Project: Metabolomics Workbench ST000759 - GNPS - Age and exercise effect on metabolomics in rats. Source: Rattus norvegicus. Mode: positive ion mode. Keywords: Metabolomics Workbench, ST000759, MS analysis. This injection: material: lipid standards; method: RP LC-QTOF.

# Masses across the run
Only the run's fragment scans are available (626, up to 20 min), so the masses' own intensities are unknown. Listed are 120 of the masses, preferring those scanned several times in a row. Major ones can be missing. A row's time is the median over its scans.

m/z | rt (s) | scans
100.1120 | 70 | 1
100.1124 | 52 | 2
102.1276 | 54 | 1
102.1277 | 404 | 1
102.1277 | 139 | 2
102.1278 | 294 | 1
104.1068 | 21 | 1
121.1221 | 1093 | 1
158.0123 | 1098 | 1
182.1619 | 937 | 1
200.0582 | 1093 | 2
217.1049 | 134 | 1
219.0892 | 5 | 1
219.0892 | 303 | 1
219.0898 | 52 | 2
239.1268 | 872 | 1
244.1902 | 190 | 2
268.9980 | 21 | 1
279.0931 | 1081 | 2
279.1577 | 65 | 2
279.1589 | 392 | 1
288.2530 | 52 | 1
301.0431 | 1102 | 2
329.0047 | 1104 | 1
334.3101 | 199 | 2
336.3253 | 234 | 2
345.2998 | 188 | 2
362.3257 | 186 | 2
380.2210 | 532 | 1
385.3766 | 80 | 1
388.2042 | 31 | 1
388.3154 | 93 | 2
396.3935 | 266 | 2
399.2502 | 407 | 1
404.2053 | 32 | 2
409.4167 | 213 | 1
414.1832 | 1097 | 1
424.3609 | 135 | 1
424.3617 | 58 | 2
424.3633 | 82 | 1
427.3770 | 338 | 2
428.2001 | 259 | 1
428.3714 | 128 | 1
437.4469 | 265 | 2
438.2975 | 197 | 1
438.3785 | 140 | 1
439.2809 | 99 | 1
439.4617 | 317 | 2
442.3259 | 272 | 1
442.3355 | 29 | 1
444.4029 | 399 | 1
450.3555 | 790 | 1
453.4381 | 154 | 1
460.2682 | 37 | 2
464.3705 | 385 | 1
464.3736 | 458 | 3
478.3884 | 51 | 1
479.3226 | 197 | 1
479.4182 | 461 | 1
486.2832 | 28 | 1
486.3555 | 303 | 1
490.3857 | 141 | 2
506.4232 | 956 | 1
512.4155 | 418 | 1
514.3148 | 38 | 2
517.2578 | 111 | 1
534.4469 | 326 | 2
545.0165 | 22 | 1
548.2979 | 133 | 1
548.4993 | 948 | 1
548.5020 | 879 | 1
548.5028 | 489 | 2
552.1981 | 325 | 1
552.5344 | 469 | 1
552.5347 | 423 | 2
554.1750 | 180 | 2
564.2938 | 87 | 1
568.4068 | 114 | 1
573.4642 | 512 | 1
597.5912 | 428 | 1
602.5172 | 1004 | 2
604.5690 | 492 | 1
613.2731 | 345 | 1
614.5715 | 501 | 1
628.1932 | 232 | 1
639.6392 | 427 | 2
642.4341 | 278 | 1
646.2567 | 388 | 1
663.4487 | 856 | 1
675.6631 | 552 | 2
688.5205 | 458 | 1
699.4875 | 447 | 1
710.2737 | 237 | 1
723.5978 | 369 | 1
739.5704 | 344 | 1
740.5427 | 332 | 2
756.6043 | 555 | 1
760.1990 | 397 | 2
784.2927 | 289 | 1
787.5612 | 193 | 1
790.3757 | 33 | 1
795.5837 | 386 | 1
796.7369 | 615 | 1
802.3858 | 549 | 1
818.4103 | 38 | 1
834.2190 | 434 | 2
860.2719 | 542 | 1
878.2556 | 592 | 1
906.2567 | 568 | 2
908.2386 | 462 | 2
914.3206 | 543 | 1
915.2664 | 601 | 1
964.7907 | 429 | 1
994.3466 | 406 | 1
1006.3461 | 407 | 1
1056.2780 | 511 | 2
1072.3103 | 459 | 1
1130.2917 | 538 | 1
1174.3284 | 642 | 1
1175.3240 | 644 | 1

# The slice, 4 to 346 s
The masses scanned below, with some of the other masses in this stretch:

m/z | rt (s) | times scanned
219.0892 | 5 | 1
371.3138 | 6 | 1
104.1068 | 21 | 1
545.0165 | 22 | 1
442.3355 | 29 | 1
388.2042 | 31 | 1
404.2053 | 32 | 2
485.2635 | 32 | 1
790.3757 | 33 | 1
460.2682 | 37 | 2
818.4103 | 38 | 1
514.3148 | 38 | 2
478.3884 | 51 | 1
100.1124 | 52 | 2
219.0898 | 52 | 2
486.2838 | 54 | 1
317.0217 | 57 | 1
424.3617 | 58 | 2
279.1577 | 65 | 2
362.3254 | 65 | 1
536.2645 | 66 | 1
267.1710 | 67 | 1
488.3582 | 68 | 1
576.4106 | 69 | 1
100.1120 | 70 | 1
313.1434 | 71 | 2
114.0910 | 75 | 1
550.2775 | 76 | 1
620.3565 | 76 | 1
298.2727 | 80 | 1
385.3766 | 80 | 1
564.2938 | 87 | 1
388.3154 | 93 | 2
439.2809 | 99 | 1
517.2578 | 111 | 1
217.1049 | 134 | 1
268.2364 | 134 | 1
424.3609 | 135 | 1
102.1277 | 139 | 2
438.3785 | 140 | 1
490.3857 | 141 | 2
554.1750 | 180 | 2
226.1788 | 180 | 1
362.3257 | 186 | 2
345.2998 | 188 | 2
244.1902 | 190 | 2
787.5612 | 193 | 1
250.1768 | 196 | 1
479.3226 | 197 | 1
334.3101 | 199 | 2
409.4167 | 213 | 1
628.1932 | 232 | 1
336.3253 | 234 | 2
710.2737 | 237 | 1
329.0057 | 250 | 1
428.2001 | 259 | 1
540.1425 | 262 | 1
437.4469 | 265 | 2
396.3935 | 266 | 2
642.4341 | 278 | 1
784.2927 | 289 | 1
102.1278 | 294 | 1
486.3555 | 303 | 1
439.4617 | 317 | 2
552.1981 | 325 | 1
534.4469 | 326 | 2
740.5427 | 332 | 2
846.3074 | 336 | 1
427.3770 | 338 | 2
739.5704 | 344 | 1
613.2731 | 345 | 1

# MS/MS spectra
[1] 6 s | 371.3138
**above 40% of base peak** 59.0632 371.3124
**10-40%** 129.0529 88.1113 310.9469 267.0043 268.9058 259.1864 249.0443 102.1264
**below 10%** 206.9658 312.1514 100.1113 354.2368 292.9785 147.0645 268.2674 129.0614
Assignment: Ion formula probably C22H43O4+. This spectrum alone may not be enough to confirm it.

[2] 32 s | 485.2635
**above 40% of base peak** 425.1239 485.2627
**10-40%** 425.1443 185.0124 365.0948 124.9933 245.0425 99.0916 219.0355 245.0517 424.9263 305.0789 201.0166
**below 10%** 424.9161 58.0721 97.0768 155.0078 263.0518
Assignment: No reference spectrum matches. No formula scored well. By mass alone: 99.0916 C5H11N2+, 97.0768 C5H9N2+.

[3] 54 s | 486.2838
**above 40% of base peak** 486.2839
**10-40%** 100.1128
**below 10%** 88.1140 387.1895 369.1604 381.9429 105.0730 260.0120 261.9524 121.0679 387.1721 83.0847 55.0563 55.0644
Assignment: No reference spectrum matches. No formula scored well. By mass alone: 100.1128 C6H14N+, 83.0847 C6H11+.

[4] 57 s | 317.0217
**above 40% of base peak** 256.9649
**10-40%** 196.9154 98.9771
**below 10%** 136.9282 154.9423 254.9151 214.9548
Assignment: Likely inorganic or metal-containing ion. Confidence 0.80.

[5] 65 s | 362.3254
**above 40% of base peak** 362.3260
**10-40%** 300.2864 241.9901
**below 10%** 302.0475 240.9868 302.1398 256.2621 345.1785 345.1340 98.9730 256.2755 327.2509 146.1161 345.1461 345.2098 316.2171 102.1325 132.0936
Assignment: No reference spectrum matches. No formula scored well.

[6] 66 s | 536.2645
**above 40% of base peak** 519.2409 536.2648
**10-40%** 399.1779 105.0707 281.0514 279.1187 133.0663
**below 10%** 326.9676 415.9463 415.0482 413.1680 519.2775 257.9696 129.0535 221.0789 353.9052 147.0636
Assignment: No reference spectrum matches. No formula scored well. Precursor loses NH3 to 519.2409. By mass alone: 105.0707 C8H9+.

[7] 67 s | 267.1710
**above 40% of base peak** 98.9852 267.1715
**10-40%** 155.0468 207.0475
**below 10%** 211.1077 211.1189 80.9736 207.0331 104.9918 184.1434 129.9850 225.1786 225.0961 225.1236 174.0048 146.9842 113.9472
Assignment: Likely Tributyl phosphate, CCCCOP(=O)(OCCCC)OCCCC (C12H27O4P, [M+H]+). Confidence 0.86. Likely class: Organic phosphoric acids and derivatives. A better scan would help confirm this.
Fragment ions: m/z 80.9736 H2O3P+ | m/z 98.9852 H4O4P+ | m/z 155.0468 C4H12O4P+ | m/z 211.1077 C8H20O4P+ from *OP(=O)(OCCCC)OCCCC | m/z 267.1715 C12H28O4P+ (precursor)
Possible structures for C12H27O4P [M+H]+ (probability): Tributyl phosphate, CCCCOP(=O)(OCCCC)OCCCC, p=0.86 | not listed, p=0.14

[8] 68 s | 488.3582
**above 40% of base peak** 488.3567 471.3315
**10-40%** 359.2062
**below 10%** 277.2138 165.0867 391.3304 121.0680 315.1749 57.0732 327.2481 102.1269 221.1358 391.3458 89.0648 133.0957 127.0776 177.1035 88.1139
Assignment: Likely CC(C)(C)CC(C)(C)c1ccc(OCCOCCOCCOCCOCCOCCO)cc1 (C26H46O7, [M+NH4]+). Confidence 0.72. Likely class: Benzene and substituted derivatives. A better scan would help confirm this.
Fragment ions: m/z 359.2062 C18H31O7+ from *c1ccc(OCCOCCOCCOCCOCCOCCO)cc1 | m/z 471.3315 C26H47O7+ | m/z 488.3567 C26H50NO7+ (precursor)
Possible structures for C26H46O7 [M+NH4]+ (probability): CC(C)(C)CC(C)(C)c1ccc(OCCOCCOCCOCCOCCOCCO)cc1, p=0.72 | not listed, p=0.28

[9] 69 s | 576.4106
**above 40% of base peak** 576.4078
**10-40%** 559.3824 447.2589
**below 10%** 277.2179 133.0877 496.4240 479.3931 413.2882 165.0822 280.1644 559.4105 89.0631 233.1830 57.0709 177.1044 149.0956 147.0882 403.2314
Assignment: Tentatively Anapoe-X-114, CC(C)(C)CC(C)(C)c1ccc(OCCOCCOCCOCCOCCOCCOCCOCCO)cc1 (C30H54O9, [M+NH4]+). Confidence 0.70. Likely class: Benzene and substituted derivatives. A better scan would help confirm this.
Fragment ions: m/z 57.0709 C4H9+ | m/z 277.2179 C18H29O2+ | m/z 413.2882 C23H41O6+ | m/z 447.2589 C22H39O9+ | m/z 479.3931 C26H55O7+ | m/z 559.3824 C30H55O9+ | m/z 576.4078 C30H58NO9+ (precursor)
Possible structures for C30H54O9 [M+NH4]+ (probability): Anapoe-X-114, CC(C)(C)CC(C)(C)c1ccc(OCCOCCOCCOCCOCCOCCOCCOCCO)cc1, p=0.70 | CCCCCCCCc1ccc(OCCOCCOCCOCCOCCOCCOCCOCCO)cc1, p=0.03 | not listed, p=0.27

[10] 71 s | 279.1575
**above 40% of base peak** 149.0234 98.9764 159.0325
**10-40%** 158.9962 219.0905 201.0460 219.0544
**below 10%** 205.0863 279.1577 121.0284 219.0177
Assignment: Probably not a sample metabolite as such: calcium adduct ion, CaC10H27N2O4+. Confidence 0.73.

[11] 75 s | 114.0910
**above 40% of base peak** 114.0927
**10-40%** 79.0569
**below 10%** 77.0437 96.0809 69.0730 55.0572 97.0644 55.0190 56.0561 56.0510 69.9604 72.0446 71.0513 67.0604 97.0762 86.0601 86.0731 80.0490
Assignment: Ion C6H12NO+, likely [M+H]+ of C6H11NO; structure open.

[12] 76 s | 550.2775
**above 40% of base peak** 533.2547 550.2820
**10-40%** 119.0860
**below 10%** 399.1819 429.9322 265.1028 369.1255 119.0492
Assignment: Ion formula probably C32H40NO7+. Confidence 0.58.
Fragment ions: m/z 119.0860 C9H11+ | m/z 265.1028 C21H13+ | m/z 399.1819 C23H27O6+ | m/z 533.2547 C32H37O7+ | m/z 550.2820 C32H40NO7+ (precursor)

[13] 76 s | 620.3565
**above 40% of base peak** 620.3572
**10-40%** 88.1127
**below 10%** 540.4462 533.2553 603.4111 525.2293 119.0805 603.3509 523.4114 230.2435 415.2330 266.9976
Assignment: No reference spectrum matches. No formula scored well. By mass alone: 119.0805 C4H11N2O2+, 88.1127 C5H14N+.

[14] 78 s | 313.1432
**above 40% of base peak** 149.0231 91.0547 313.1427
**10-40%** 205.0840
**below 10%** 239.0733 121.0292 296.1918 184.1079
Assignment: [M+H]+ of C19H20O4; probably Benzyl butyl phthalate, CCCCOC(=O)c1ccccc1C(=O)OCc1ccccc1 or a near isomer. Confidence 0.81. Likely class: Benzene and substituted derivatives.
Fragment ions: m/z 91.0547 C7H7+ | m/z 121.0292 C7H5O2+ | m/z 149.0231 C8H5O3+ | m/z 313.1427 C19H21O4+ (precursor)
Possible structures for C19H20O4 [M+H]+ (probability): Benzyl butyl phthalate, CCCCOC(=O)c1ccccc1C(=O)OCc1ccccc1, p=0.45 | not listed, p=0.55

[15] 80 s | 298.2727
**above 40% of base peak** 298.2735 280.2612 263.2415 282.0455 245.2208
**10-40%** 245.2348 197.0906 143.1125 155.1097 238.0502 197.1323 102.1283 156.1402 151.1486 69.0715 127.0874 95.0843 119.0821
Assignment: Ion formula C18H36NO2+; adduct and structure open.

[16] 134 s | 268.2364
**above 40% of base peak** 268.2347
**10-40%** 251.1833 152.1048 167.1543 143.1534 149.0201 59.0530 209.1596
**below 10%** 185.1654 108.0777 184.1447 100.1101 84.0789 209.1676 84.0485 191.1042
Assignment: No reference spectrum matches. No formula scored well. By mass alone: 167.1543 C10H19N2+, 143.1534 C8H19N2+.

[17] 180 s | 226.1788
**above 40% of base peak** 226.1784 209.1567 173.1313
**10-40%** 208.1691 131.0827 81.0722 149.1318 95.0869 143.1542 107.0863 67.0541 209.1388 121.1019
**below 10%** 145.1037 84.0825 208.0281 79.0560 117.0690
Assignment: Ion formula probably C13H24NO2+.

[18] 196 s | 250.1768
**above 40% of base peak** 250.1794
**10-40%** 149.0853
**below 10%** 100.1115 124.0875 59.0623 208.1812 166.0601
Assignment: Ion formula C13H25NNaO2+; adduct and structure open. Another ion of the same compound would help confirm this.

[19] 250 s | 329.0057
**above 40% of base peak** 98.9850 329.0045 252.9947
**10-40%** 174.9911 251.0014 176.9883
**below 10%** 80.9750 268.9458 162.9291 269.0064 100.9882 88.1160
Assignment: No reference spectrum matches. Tentative formulas, best first: C9H12N2NaO6P2+ 0.09.

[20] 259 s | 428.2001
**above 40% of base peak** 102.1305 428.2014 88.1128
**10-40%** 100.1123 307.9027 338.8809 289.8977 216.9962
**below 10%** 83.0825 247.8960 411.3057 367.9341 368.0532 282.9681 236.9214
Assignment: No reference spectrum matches. No formula scored well. By mass alone: 100.1123 C6H14N+, 88.1128 C5H14N+.

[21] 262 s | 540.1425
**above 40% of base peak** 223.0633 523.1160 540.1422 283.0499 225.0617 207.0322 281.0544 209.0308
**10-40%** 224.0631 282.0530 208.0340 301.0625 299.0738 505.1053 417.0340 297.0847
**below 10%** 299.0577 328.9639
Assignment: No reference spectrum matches. No formula scored well. Precursor loses NH3 to 523.1160, H2O + NH3 to 505.1053.

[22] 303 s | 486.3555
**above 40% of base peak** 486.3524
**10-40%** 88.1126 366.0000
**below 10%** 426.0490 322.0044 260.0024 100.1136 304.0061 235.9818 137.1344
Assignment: Ion formula probably C28H49NNaO4+. Another ion of the same compound would help confirm this.

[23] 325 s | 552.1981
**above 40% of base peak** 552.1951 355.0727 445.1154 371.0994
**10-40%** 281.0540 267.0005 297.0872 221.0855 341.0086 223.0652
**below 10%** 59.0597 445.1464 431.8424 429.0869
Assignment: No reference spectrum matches. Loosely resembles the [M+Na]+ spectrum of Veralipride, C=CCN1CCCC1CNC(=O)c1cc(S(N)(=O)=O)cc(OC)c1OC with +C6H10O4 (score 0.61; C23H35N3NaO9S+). No formula scored well. By mass alone: 59.0597 C2H7N2+.

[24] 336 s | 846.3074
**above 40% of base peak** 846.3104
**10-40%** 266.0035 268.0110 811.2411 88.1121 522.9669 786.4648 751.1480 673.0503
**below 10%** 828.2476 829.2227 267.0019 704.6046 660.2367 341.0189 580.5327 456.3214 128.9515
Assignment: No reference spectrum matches. No formula scored well. By mass alone: 88.1121 C5H14N+.

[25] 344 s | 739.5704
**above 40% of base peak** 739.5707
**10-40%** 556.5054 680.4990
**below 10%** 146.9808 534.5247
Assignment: Ion C40H81N2NaO6P+, likely [M+Na]+ of C40H81N2O6P; structure open. Confidence 0.89. Likely class: Sphingolipids.
Fragment ions: m/z 680.4990 C37H72NNaO6P+ | m/z 739.5707 C40H81N2NaO6P+ (precursor)

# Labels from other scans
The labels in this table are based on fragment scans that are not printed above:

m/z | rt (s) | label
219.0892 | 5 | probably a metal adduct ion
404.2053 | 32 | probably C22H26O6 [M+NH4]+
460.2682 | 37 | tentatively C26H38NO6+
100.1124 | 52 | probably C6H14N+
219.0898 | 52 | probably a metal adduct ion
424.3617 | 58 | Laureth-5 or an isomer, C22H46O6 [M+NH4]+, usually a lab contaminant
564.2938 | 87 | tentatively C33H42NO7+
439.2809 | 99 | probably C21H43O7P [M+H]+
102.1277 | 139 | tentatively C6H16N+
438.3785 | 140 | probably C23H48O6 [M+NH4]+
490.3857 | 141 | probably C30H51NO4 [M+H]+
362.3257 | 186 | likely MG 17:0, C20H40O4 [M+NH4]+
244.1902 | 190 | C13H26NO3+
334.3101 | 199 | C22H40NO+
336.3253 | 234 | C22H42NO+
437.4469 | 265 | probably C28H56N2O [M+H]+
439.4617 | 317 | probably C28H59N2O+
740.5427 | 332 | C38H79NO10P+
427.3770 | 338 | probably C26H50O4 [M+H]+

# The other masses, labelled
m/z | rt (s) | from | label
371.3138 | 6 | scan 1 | tentatively C22H43O4+
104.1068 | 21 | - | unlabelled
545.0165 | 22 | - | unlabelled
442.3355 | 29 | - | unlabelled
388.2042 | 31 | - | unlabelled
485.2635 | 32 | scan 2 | unlabelled
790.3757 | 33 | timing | probably [2M+NH4]+ of the molecule that gives 404.2053 (C22H26O6)
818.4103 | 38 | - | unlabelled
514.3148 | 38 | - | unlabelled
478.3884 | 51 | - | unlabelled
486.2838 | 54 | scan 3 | unlabelled
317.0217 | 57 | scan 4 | probably an inorganic or metal-containing ion
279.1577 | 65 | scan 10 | probably a calcium adduct ion
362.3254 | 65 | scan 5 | unlabelled
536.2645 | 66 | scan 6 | unlabelled
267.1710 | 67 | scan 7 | likely Tributyl phosphate, C12H27O4P [M+H]+, usually a lab contaminant
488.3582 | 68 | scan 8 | likely CC(C)(C)CC(C)(C)c1ccc(OCCOCCOCCOCCOCCOCCO)cc1, C26H46O7 [M+NH4]+, usually a lab contaminant
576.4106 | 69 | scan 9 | tentatively Anapoe-X-114, C30H54O9 [M+NH4]+, usually a lab contaminant
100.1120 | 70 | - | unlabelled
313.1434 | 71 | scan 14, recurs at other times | likely Benzyl butyl phthalate or an isomer, C19H20O4 [M+H]+, usually a lab contaminant (perhaps background, or a peak's tail)
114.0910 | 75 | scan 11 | probably C6H11NO [M+H]+
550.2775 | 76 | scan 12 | tentatively C32H40NO7+
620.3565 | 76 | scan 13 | unlabelled
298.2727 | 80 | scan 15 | probably C18H36NO2+
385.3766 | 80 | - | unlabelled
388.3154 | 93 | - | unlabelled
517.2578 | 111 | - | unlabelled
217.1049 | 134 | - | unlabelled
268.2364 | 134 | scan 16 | unlabelled
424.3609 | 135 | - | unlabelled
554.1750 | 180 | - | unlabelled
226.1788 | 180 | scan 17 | tentatively C13H24NO2+
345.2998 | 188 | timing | probably [M+H]+ of the molecule that gives 362.3257 (likely MG 17:0)
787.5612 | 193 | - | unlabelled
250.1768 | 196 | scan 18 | probably C13H25NNaO2+
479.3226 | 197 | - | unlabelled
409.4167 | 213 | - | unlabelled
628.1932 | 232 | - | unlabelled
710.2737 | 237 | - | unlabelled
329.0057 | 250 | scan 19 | unlabelled
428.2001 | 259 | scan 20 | unlabelled
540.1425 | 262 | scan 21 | unlabelled
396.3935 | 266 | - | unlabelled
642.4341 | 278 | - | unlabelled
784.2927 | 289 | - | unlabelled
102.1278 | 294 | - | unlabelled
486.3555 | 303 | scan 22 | tentatively C28H49NNaO4+
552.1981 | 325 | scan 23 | unlabelled
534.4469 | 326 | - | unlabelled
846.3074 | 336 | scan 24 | unlabelled
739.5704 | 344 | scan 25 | probably C40H81N2O6P [M+Na]+
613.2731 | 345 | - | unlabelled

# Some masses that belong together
- At 32 s, 2 masses probably come from one molecule, C22H26O6: 404.2053 [M+NH4]+ and 790.3757 [2M+NH4]+.
- At 186 s, 2 masses probably come from one molecule, likely MG 17:0 (C20H40O4): 362.3257 [M+NH4]+ and 345.2998 [M+H]+.